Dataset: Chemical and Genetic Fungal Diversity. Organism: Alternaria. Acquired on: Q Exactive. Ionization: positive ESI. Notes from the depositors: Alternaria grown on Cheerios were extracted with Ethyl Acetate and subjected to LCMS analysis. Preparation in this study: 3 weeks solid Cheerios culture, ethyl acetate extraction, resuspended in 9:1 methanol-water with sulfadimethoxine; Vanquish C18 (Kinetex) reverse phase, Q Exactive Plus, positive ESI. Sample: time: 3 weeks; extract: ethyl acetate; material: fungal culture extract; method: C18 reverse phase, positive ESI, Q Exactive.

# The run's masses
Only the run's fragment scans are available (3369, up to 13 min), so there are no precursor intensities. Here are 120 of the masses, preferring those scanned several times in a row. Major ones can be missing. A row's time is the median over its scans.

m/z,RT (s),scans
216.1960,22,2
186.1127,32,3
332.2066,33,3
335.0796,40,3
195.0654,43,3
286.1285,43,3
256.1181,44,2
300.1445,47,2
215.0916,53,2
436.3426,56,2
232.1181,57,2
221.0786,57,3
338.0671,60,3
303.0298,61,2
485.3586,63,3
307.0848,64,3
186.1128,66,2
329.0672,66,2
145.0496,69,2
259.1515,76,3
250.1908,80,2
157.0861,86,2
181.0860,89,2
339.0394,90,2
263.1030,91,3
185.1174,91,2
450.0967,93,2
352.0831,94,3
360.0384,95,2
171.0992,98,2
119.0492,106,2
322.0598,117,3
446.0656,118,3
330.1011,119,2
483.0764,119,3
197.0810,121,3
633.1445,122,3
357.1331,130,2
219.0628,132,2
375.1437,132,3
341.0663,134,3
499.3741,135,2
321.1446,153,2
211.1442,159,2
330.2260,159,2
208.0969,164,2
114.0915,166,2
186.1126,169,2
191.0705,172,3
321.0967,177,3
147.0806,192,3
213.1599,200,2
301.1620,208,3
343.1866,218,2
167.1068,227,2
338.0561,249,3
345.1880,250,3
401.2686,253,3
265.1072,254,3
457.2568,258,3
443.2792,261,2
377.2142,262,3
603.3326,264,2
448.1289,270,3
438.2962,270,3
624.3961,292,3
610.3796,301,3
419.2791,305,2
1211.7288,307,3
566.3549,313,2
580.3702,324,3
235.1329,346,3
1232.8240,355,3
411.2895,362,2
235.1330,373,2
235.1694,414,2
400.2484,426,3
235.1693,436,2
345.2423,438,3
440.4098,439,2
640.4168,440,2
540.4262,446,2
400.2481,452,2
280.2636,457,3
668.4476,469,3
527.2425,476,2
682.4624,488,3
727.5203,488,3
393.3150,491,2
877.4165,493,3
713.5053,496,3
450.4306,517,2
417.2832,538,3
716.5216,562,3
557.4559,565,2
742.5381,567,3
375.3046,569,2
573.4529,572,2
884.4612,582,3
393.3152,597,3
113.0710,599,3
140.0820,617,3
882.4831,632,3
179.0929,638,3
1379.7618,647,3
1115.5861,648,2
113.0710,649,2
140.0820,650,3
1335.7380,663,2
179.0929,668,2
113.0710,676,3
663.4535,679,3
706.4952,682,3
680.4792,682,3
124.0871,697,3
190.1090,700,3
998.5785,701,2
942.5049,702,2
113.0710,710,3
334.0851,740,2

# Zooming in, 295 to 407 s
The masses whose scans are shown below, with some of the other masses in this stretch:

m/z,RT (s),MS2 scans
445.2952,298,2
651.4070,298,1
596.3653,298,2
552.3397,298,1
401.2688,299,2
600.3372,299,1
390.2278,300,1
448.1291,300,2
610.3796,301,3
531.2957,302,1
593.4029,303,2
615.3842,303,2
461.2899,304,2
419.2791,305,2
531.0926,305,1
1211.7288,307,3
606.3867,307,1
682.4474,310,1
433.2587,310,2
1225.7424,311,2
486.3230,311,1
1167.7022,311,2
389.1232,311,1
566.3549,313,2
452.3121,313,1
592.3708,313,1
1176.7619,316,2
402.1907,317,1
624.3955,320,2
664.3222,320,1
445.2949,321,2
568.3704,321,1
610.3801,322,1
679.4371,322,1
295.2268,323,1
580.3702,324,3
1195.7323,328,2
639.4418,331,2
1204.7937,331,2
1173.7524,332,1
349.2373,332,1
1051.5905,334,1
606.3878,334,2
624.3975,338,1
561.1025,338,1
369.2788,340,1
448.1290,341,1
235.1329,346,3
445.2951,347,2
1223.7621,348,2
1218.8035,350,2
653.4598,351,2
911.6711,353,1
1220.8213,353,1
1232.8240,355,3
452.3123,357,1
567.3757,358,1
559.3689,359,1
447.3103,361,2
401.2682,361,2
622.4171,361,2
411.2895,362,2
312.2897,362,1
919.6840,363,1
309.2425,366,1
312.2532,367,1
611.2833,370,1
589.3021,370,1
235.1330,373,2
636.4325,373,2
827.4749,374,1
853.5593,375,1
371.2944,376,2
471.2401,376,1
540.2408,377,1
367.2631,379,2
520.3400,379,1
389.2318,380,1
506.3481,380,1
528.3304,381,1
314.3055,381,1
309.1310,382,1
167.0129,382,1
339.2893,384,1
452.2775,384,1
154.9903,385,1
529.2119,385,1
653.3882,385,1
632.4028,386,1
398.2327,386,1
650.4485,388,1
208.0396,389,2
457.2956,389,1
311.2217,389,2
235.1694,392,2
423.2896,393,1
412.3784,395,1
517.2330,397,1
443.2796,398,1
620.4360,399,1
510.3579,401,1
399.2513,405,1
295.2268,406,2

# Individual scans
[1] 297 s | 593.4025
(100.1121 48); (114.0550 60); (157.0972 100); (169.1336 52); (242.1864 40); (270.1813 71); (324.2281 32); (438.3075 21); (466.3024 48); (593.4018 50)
Ion C30H53N6O6+, likely [M+H]+ of C30H52N6O6; structure open.
Peak assignments:
  100.1121: C6H14N+
  114.0550: C5H8NO2+
  157.0972: C7H13N2O2+
  169.1336: C9H17N2O+
  242.1864: C12H24N3O2+
  270.1813: C13H24N3O3+
  324.2281: C17H30N3O3+
  438.3075: C22H40N5O4+
  466.3024: C23H40N5O5+
  593.4018: C30H53N6O6+ precursor

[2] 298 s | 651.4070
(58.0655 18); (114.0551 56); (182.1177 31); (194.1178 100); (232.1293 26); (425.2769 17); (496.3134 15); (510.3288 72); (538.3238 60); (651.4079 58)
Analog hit: Destruxin B | CCC(C)C1NC(=O)C2CCCN2C(=O)C(CC(C)C)OC(=O)CCNC(=O)C(C)N(C)C(=O)C(C(C)C)N(C)C1=O | [M+H]+ | delta +57.0215 | +C2H3NO. So [M+H]+ of C32H54N6O8. The formula is firmer than the structure.
Peak assignments:
  58.0655: C3H8N+
  114.0551: C5H8NO2+
  182.1177: C10H16NO2+
  194.1178: C11H16NO2+
  232.1293: C9H18N3O4+
  425.2769: C21H37N4O5+
  510.3288: C25H44N5O6+
  538.3238: C26H44N5O7+
  651.4079: C32H55N6O8+ precursor

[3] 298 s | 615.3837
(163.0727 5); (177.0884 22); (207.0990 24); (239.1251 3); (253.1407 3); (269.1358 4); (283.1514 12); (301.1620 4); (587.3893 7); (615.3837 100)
Appears at about the same time as scan 1, and together they fit one molecule, C30H52N6O6, as [M+H]+ there and [M+Na]+ here. So this ion is probably C30H52N6NaO6+.
Peak assignments:
  587.3893: C29H52N6NaO5+
  615.3837: C30H52N6NaO6+ precursor

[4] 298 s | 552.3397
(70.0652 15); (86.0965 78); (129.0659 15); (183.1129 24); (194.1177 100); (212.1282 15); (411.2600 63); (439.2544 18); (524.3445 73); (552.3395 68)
Ion C27H46N5O7+, likely [M+H]+ of C27H45N5O7; structure open. Likely class: Peptidomimetics.
Peak assignments:
  70.0652: C4H8N+
  86.0965: C5H12N+
  129.0659: C5H9N2O2+
  183.1129: C9H15N2O2+
  194.1177: C11H16NO2+
  212.1282: C11H18NO3+
  411.2600: C20H35N4O5+
  439.2544: C21H35N4O6+
  524.3445: C26H46N5O6+
  552.3395: C27H46N5O7+ precursor

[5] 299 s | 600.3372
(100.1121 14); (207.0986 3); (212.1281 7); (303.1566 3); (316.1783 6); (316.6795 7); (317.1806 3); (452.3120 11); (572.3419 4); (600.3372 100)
Tentatively destruxin A, C=CCC1OC(=O)CCNC(=O)C(C)N(C)C(=O)C(C(C)C)N(C)C(=O)C(C(C)CC)NC(=O)C2CCCN2C1=O or a related isomer (C29H47N5O7, [M+Na]+).
Peak assignments:
  100.1121: C6H14N+
  212.1281: C11H18NO3+
  303.1566: C16H24NaO4+
  316.1783: C19H23N3Na+
  452.3120: C24H42N3O5+
  572.3419: C28H47N5NaO6+
  600.3372: C29H47N5NaO7+ precursor

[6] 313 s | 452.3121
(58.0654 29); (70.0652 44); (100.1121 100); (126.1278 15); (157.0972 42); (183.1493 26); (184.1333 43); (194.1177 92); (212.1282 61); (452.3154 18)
Ion C24H42N3O5+, likely [M+H]+ of C24H41N3O5; structure open.
Peak assignments:
  58.0654: C3H8N+
  70.0652: C4H8N+
  100.1121: C6H14N+
  126.1278: C8H16N+
  157.0972: C7H13N2O2+
  183.1493: C10H19N2O+
  184.1333: C10H18NO2+
  194.1177: C11H16NO2+
  212.1282: C11H18NO3+
  452.3154: C24H42N3O5+ precursor

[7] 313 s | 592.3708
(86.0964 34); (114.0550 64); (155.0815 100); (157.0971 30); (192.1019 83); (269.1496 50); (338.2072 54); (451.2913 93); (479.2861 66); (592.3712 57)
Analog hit: 3-(1-Carboxyethyl)cyclo[D-Lac-L-Pro-L-Ile-N-methyl-L-Val-N-methyl-L-Ala-betaAla-] | CCC(C)C1NC(=O)C2CCCN2C(=O)C(CC(C)C(=O)O)OC(=O)CCNC(=O)C(C)N(C)C(=O)C(C(C)C)N(C)C1=O | [M+H]+ | delta -31.9898 | -O2. That gives C30H49N5O7 ([M+H]+). Treat the relationship as a lead only.
Peak assignments:
  86.0964: C5H12N+
  114.0550: C5H8NO2+
  157.0971: C7H13N2O2+
  192.1019: C11H14NO2+
  269.1496: C13H21N2O4+
  338.2072: C17H28N3O4+
  451.2913: C23H39N4O5+
  479.2861: C24H39N4O6+
  592.3712: C30H50N5O7+ precursor

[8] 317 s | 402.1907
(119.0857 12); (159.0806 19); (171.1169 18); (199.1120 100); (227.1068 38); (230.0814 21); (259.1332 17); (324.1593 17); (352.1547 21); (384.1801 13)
Ion C22H28NO6+, likely [M+H]+ of C22H27NO6; structure open.
Possible structures for C22H27NO6 [M+H]+ (probability):
  Lucilactaene, CC=C(C=C(C)C=CC=CC=C(C)C(=O)C1C(O)=NC2(O)CCOC12)C(=O)OC 32%
  CC=C(C=C(C)C=CC=CC=C(C)C(=O)C12OC1C(CCO)NC2=O)C(=O)OC 15%
  not listed 53%
Peak assignments:
  119.0857: C9H11+
  159.0806: C11H11O+
  171.1169: C13H15+
  199.1120: C14H15O+
  227.1068: C15H15O2+
  230.0814: C13H12NO3+
  259.1332: C16H19O3+
  324.1593: C20H22NO3+
  352.1547: C21H22NO4+
  384.1801: C22H26NO5+

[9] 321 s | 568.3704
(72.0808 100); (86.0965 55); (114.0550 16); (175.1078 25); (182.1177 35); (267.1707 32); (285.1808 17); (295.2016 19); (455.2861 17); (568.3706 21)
Ion C28H50N5O7+, likely [M+H]+ of C28H49N5O7; structure open.
Peak assignments:
  72.0808: C4H10N+
  86.0965: C5H12N+
  114.0550: C5H8NO2+
  175.1078: C7H15N2O3+
  182.1177: C10H16NO2+
  267.1707: C14H23N2O3+
  285.1808: C14H25N2O4+
  295.2016: C16H27N2O3+
  455.2861: C22H39N4O6+
  568.3706: C28H50N5O7+ precursor

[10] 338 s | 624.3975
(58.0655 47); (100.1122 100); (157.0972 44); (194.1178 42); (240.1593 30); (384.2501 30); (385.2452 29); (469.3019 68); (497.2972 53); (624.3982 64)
Tentatively CCC(C)C1NC(=O)C2CCCN2C(=O)C(CC(C)(C)O)OC(=O)CCNC(=O)C(C)N(C)C(=O)C(C(C)CC)N(C)C1=O or a related isomer (C31H53N5O8, [M+H]+). Likely class: Peptidomimetics.
Peak assignments:
  58.0655: C3H8N+
  100.1122: C6H14N+
  157.0972: C7H13N2O2+
  194.1178: C11H16NO2+
  240.1593: C13H22NO3+
  384.2501: C19H34N3O5+
  385.2452: C18H33N4O5+
  469.3019: C23H41N4O6+
  497.2972: C24H41N4O7+
  624.3982: C31H54N5O8+ precursor

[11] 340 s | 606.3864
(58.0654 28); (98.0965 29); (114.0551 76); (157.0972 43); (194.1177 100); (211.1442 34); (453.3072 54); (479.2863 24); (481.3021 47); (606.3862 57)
Elutes with scan 10, and the two masses fit one molecule, C31H53N5O8, as [M+H]+ there and [M+H-H2O]+ here. The ion is then C31H52N5O7+.
Peak assignments:
  58.0654: C3H8N+
  98.0965: C6H12N+
  114.0551: C5H8NO2+
  157.0972: C7H13N2O2+
  194.1177: C11H16NO2+
  211.1442: C11H19N2O2+
  453.3072: C23H41N4O5+
  481.3021: C24H41N4O6+
  606.3862: C31H52N5O7+ precursor

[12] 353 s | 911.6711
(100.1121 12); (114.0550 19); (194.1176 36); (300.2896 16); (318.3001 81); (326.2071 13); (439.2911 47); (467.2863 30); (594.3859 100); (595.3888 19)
Low-mass fragments fit 114.0550 C5H8NO2+, 100.1121 C6H14N+. No formula scored well. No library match.

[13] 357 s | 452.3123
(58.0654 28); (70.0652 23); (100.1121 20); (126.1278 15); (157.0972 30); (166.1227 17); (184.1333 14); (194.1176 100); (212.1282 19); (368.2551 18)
Ion C24H42N3O5+, likely [M+H]+ of C24H41N3O5; structure open. Likely class: Peptidomimetics.
Peak assignments:
  58.0654: C3H8N+
  70.0652: C4H8N+
  100.1121: C6H14N+
  126.1278: C8H16N+
  157.0972: C7H13N2O2+
  166.1227: C10H16NO+
  184.1333: C10H18NO2+
  194.1176: C11H16NO2+
  212.1282: C11H18NO3+
  368.2551: C19H34N3O4+

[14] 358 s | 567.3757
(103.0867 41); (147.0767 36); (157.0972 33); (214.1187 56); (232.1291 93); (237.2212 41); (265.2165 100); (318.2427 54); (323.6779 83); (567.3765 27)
Ion C29H51N4O7+, likely [M+H]+ of C29H50N4O7; structure open.
Peak assignments:
  103.0867: C4H11N2O+
  147.0767: C5H11N2O3+
  157.0972: C7H13N2O2+
  214.1187: C9H16N3O3+
  232.1291: C9H18N3O4+
  237.2212: C16H29O+
  265.2165: C17H29O2+
  318.2427: C20H32NO2+
  567.3765: C29H51N4O7+ precursor

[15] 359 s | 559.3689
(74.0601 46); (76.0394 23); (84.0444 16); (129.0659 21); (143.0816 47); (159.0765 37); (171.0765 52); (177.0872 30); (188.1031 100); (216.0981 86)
Ion C27H51N4O8+, likely [M+H]+ of C27H50N4O8; structure open. Likely class: Carboxylic acids and derivatives.
Peak assignments:
  74.0601: C3H8NO+
  76.0394: C2H6NO2+
  84.0444: C4H6NO+
  129.0659: C5H9N2O2+
  143.0816: C6H11N2O2+
  159.0765: C6H11N2O3+
  171.0765: C7H11N2O3+
  177.0872: C6H13N2O4+
  188.1031: C7H14N3O3+
  216.0981: C8H14N3O4+

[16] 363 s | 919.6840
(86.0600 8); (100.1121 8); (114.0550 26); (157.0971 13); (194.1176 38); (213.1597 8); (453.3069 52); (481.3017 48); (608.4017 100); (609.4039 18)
Low-mass fragments fit 157.0971 C7H13N2O2+, 114.0550 C5H8NO2+, 100.1121 C6H14N+, 86.0600 C4H8NO+. No formula scored well. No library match.

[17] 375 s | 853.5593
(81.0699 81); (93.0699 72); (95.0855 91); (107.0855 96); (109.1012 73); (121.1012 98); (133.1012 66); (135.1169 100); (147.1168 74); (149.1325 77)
Best ion formula, uncertain: C54H77O8+. Another ion of the same compound would help confirm this.
Peak assignments:
  81.0699: C6H9+
  93.0699: C7H9+
  95.0855: C7H11+
  107.0855: C8H11+
  109.1012: C8H13+
  121.1012: C9H13+
  133.1012: C10H13+
  135.1169: C10H15+
  147.1168: C11H15+
  149.1325: C11H17+

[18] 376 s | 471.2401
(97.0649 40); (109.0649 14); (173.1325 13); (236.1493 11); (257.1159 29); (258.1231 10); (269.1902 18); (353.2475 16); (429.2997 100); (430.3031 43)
Low-mass fragments fit 173.1325 C13H17+, 109.0649 C7H9O+, 97.0649 C6H9O+. No formula scored well. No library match.

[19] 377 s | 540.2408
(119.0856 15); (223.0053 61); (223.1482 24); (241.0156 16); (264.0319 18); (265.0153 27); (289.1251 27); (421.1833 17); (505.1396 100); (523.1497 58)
Low-mass fragments fit 119.0856 C9H11+. No formula scored well. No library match.

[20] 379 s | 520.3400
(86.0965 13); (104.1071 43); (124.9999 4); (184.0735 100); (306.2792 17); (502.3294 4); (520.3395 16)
Ion C26H51NO7P+, likely [M+H]+ of C26H50NO7P; structure open. Likely class: Glycerophospholipids.
Peak assignments:
  86.0965: C5H12N+
  104.1071: C5H14NO+
  124.9999: C2H6O4P+
  184.0735: C5H15NO4P+
  306.2792: C20H36NO+
  502.3294: C26H49NO6P+
  520.3395: C26H51NO7P+ precursor

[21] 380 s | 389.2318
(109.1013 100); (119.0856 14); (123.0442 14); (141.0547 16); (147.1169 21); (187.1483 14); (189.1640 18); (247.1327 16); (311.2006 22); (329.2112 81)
Ion C23H33O5+, likely [M+H]+ of C23H32O5; structure open.
Possible structures for C23H32O5 [M+H]+ (probability):
  Tricycloalternarene b, CC(=O)OCC(C)=CCCC(C)C1=CCC2(C)OC3=C(CC12)C(=O)C(O)CC3 11%
  CC(=O)OC(C)(C)C=CCC(C)C1=CCC2(C)OC3=C(CC12)C(=O)C(O)CC3 (in silico) 4%
  CC(=O)OCC(C)=CCCC(C)C1=CCC2(C)OC3=C(CC12)C(=O)CCC3O (in silico) 4%
  not listed 81%
Peak assignments:
  109.1013: C8H13+
  119.0856: C9H11+
  123.0442: C7H7O2+
  141.0547: C7H9O3+
  147.1169: C11H15+
  187.1483: C14H19+
  189.1640: C14H21+
  247.1327: C15H19O3+
  311.2006: C21H27O2+
  329.2112: C21H29O3+

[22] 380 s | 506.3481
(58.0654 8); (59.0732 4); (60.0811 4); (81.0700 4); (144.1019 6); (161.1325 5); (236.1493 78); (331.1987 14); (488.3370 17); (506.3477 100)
LDGTS 19:5, C29H47NO6, [M+H]+; lyso-DGTS or lyso-DGTA betaine lipid by its class-specific fragments. The chain is known only by its carbons and double bonds.
Peak assignments:
  58.0654: C3H8N+
  81.0700: C6H9+
  144.1019: C7H14NO2+
  161.1325: C12H17+
  236.1493: C10H22NO5+
  488.3370: C29H46NO5+
  506.3477: C29H48NO6+ precursor

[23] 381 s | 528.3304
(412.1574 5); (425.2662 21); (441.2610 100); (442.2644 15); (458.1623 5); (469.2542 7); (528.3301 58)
Elutes with scan 22, and together they fit one molecule, C29H47NO6, as [M+H]+ there and [M+Na]+ here. Without that clue: Best ion formula, uncertain: C31H46NO6+. A better scan would help confirm this.

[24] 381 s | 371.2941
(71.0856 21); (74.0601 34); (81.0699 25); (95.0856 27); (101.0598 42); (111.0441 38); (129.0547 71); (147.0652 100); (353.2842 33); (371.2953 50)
Composition C25H39O2+; not identified further.
Peak assignments:
  71.0856: C5H11+
  81.0699: C6H9+
  95.0856: C7H11+
  101.0598: C5H9O2+
  111.0441: C6H7O2+
  353.2842: C25H37O+
  371.2953: C25H39O2+ precursor

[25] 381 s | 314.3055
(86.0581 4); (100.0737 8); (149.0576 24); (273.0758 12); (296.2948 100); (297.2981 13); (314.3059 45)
Ion C19H40NO2+, likely [M+H]+ of C19H39NO2; structure open. A better scan would help confirm this.
Possible structures for C19H39NO2 [M+H]+ (probability):
  2-(methylamino)octadec-4-ene-1,3-diol, CCCCCCCCCCCCCC=CC(O)C(CO)NC 23%
  not listed 77%
Peak assignments:
  296.2948: C19H38NO+
  314.3059: C19H40NO2+ precursor

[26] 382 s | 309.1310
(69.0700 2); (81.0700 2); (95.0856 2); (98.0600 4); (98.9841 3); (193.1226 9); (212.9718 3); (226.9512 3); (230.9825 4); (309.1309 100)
Best ion formula, uncertain: C14H22NaO6+.
Peak assignments:
  69.0700: C5H9+
  81.0700: C6H9+
  95.0856: C7H11+
  193.1226: C12H17O2+
  309.1309: C14H22NaO6+ precursor

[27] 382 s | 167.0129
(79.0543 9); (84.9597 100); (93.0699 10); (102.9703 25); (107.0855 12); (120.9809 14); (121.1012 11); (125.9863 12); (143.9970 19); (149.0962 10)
Likely inorganic or metal-containing ion.

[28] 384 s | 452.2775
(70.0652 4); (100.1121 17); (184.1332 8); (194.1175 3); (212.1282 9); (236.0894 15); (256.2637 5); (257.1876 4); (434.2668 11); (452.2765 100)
[M+Na]+ of C26H39NO4; probably Antibiotic PF 1052, CCC(C)C1C(=O)C(=C(O)C2C3C(C)CC(C)CC3C=CC2C2(C)OC2C)C(=O)N1C or a near isomer.
Possible structures for C26H39NO4 [M+Na]+ (probability):
  Antibiotic PF 1052, CCC(C)C1C(=O)C(=C(O)C2C3C(C)CC(C)CC3C=CC2C2(C)OC2C)C(=O)N1C 30%
  CC(C)CC1C(=O)C(=C(O)C2C3C(C)CC(C)CC3C=CC2C2(C)OC2C)C(=O)N1C 4%
  Myceliothermophin F, CC=C(C)C1C(C)=CC2(C)CC(C)(O)CCC2C1C(=O)C1=CC(O)(CC(C)C)NC1=O 3%
  not listed 63%
Peak assignments:
  70.0652: C4H8N+
  100.1121: C6H14N+
  184.1332: C10H18NO2+
  194.1175: C11H16NO2+
  212.1282: C11H18NO3+
  236.0894: C10H15NNaO4+
  256.2637: C16H34NO+
  257.1876: C16H26NaO+
  434.2668: C26H37NNaO3+
  452.2765: C26H39NNaO4+ precursor

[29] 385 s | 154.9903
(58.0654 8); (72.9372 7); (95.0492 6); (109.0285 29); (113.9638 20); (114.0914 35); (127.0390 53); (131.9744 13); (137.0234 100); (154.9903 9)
Probably not a sample metabolite as such: iron adduct ion, FeC4H7N2O+. A better scan would help confirm this.

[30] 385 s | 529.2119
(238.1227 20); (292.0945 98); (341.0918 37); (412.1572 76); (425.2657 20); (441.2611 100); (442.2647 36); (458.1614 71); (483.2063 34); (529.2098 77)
Best ion formula, uncertain: C32H30N2NaO4+. A better scan would help confirm this.
Peak assignments:
  238.1227: C16H16NO+
  292.0945: C16H15NNaO3+
  341.0918: C21H13N2O3+
  412.1572: C29H20N2O+•
  483.2063: C31H28N2NaO2+
  529.2098: C32H30N2NaO4+ precursor

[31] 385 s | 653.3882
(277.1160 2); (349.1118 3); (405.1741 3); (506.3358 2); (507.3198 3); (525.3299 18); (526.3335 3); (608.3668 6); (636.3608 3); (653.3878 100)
Ion C34H54N4NaO7+, likely [M+Na]+ of C34H54N4O7; structure open.
Peak assignments:
  277.1160: C12H18N2NaO4+
  349.1118: C13H18N4NaO6+
  405.1741: C17H26N4NaO6+
  506.3358: C29H45N3NaO3+
  608.3668: C33H51N3NaO6+
  636.3608: C34H51N3NaO7+
  653.3878: C34H54N4NaO7+ precursor

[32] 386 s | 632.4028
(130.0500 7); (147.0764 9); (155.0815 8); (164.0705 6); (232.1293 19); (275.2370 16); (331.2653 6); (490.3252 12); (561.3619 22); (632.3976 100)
Ion C31H55N5NaO7+, likely [M+Na]+ of C31H55N5O7; structure open.
Peak assignments:
  130.0500: C5H8NO3+
  147.0764: C5H11N2O3+
  155.0815: C7H11N2O2+
  164.0705: C9H10NO2+
  232.1293: C9H18N3O4+
  275.2370: C19H31O+
  561.3619: C28H50N4NaO6+
  632.3976: C31H55N5NaO7+ precursor

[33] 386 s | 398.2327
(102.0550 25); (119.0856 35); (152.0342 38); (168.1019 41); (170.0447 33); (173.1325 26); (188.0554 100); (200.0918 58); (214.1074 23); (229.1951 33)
Best ion formula, uncertain: C24H32NO4+.
Possible structures for C24H31NO4 [M+H]+ (probability):
  CC=CC=CC1C=CC2CC(C)C=CC2C1(C)C(O)=C1C(=O)NC(C(C)O)C1=O (in silico) 12%
  Altercrasin E, CC=CC1C=C2C=CC3CC(C)CCC3C2(C)C(=O)C12C(=O)NC(C(C)O)C2=O 4%
  not listed 84%
Peak assignments:
  102.0550: C4H8NO2+
  119.0856: C9H11+
  152.0342: C7H6NO3+
  168.1019: C9H14NO2+
  170.0447: C7H8NO4+
  173.1325: C13H17+
  200.0918: C9H14NO4+
  214.1074: C10H16NO4+
  229.1951: C17H25+

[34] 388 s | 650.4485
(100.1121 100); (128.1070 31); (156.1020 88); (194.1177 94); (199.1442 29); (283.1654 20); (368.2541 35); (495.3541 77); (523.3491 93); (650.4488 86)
Ion C34H60N5O7+, likely [M+H]+ of C34H59N5O7; structure open.
Peak assignments:
  100.1121: C6H14N+
  128.1070: C7H14NO+
  156.1020: C8H14NO2+
  194.1177: C11H16NO2+
  199.1442: C10H19N2O2+
  283.1654: C14H23N2O4+
  368.2541: C19H34N3O4+
  495.3541: C26H47N4O5+
  523.3491: C27H47N4O6+
  650.4488: C34H60N5O7+ precursor

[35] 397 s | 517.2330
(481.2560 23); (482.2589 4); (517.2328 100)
Ion C27H39ClNaO6+, likely [M+Na]+ of C27H39ClO6; structure open.
Peak assignments:
  481.2560: C27H38NaO6+
  517.2328: C27H39ClNaO6+ precursor

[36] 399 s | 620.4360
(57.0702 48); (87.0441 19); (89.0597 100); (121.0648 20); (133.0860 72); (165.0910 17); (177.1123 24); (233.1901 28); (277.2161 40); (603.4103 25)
Composition C32H62NO10+; not identified further.
Peak assignments:
  57.0702: C4H9+
  87.0441: C4H7O2+
  89.0597: C4H9O2+
  121.0648: C8H9O+
  133.0860: C6H13O3+
  165.0910: C10H13O2+
  177.1123: C8H17O4+
  233.1901: C16H25O+
  277.2161: C18H29O2+
  603.4103: C32H59O10+

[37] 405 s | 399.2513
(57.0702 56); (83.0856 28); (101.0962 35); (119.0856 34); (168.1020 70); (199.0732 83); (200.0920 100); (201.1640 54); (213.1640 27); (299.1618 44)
Best ion formula, uncertain: C18H40O7P+.
Peak assignments:
  57.0702: C4H9+
  83.0856: C6H11+
  101.0962: C6H13O+
  119.0856: C9H11+
  199.0732: C6H16O5P+
  201.1640: C15H21+
  213.1640: C16H21+
  299.1618: C12H28O6P+

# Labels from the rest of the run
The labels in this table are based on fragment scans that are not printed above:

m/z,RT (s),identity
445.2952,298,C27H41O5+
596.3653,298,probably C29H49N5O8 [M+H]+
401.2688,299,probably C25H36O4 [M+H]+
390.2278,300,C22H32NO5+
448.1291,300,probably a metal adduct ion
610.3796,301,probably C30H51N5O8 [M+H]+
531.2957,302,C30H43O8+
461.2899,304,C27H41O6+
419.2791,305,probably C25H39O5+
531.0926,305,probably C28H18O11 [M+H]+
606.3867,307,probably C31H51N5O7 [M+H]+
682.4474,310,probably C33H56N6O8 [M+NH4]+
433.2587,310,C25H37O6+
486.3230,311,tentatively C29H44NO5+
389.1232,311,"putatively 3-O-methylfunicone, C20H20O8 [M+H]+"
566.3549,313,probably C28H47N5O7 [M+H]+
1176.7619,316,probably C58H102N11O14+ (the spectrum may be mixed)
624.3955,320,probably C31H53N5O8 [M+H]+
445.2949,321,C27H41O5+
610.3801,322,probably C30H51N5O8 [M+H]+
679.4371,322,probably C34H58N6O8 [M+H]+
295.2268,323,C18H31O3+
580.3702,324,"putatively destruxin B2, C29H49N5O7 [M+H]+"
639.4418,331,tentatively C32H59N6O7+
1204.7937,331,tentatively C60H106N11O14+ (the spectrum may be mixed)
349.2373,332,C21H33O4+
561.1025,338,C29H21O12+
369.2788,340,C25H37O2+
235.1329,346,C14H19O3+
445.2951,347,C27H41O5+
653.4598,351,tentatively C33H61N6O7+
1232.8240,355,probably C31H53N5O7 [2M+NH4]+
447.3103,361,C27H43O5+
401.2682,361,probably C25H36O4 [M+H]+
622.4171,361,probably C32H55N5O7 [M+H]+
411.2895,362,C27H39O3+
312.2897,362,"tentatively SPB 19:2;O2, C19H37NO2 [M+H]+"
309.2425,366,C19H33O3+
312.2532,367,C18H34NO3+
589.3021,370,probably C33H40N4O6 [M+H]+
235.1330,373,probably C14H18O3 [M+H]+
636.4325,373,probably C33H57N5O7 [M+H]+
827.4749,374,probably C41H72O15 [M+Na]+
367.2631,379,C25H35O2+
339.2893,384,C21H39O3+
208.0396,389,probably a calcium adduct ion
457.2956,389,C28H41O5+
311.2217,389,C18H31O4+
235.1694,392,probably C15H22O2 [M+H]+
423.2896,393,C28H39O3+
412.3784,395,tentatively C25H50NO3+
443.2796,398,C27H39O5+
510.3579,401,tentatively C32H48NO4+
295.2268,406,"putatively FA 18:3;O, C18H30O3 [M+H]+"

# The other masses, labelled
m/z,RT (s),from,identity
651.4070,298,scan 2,probably C32H54N6O8 [M+H]+
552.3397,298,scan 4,probably C27H45N5O7 [M+H]+
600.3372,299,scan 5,"tentatively destruxin A or an isomer, C29H47N5O7 [M+Na]+"
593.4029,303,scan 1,probably C30H52N6O6 [M+H]+
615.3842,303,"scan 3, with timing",probably [M+Na]+ of the molecule that gives 593.4029 (C30H52N6O6)
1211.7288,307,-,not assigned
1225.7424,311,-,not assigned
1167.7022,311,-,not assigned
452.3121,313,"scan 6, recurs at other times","probably C24H41N3O5 [M+H]+ (perhaps background, or a peak's tail)"
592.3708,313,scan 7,probably C30H49N5O7 [M+H]+
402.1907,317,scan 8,probably C22H27NO6 [M+H]+
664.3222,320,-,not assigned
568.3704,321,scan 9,probably C28H49N5O7 [M+H]+
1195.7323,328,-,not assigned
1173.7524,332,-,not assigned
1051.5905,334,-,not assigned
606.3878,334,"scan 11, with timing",probably [M+H-H2O]+ of the molecule that gives 624.3975 (C31H53N5O8)
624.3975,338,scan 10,"tentatively CCC(C)C1NC(=O)C2CCCN2C(=O)C(CC(C)(C)O)OC(=O)CCNC(=O)C(C)N(C)C(=O)C(C(C)CC)N(C)C1=O or an isomer, C31H53N5O8 [M+H]+"
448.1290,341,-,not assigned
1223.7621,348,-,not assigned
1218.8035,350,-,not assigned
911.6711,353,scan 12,not assigned
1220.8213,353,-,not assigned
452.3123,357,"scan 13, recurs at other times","probably C24H41N3O5 [M+H]+ (perhaps background, or a peak's tail)"
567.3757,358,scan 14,probably C29H50N4O7 [M+H]+
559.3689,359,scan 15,probably C27H50N4O8 [M+H]+
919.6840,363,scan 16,not assigned
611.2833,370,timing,probably [M+Na]+ of the molecule that gives 589.3021 (C33H40N4O6)
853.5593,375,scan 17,tentatively C54H77O8+
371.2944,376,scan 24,C25H39O2+
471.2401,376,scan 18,not assigned
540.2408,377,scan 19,not assigned
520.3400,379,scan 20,probably C26H50NO7P [M+H]+
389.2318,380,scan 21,probably C23H32O5 [M+H]+
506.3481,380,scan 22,"LDGTS 19:5, C29H47NO6 [M+H]+"
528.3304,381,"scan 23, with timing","tentatively C31H46NO6+, though it may just be [M+Na]+ of the molecule that gives 506.3481 (LDGTS 19:5)"
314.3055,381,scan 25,probably C19H39NO2 [M+H]+
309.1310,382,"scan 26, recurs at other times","tentatively C14H22NaO6+ (perhaps background, or a peak's tail)"
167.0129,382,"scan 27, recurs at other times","probably an inorganic or metal-containing ion (perhaps background, or a peak's tail)"
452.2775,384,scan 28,"likely Antibiotic PF 1052 or an isomer, C26H39NO4 [M+Na]+"
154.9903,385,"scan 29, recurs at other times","probably an iron adduct ion (perhaps background, or a peak's tail)"
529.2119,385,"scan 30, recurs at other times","tentatively C32H30N2NaO4+ (perhaps background, or a peak's tail)"
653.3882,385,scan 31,probably C34H54N4O7 [M+Na]+
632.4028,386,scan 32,probably C31H55N5O7 [M+Na]+
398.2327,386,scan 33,tentatively C24H32NO4+
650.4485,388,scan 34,probably C34H59N5O7 [M+H]+
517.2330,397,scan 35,probably C27H39ClO6 [M+Na]+
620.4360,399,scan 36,C32H62NO10+
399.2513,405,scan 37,tentatively C18H40O7P+

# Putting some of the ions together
- At 303 s, 2 masses probably come from one molecule, C30H52N6O6: 593.4029 [M+H]+ and 615.3842 [M+Na]+.
- At 338 s, 2 masses probably come from one molecule, tentatively CCC(C)C1NC(=O)C2CCCN2C(=O)C(CC(C)(C)O)OC(=O)CCNC(=O)C(C)N(C)C(=O)C(C(C)CC)N(C)C1=O or an isomer (C31H53N5O8): 624.3975 [M+H]+ and 606.3878 [M+H-H2O]+.
- At 370 s, 2 masses probably come from one molecule, C33H40N4O6: 589.3021 [M+H]+ and 611.2833 [M+Na]+.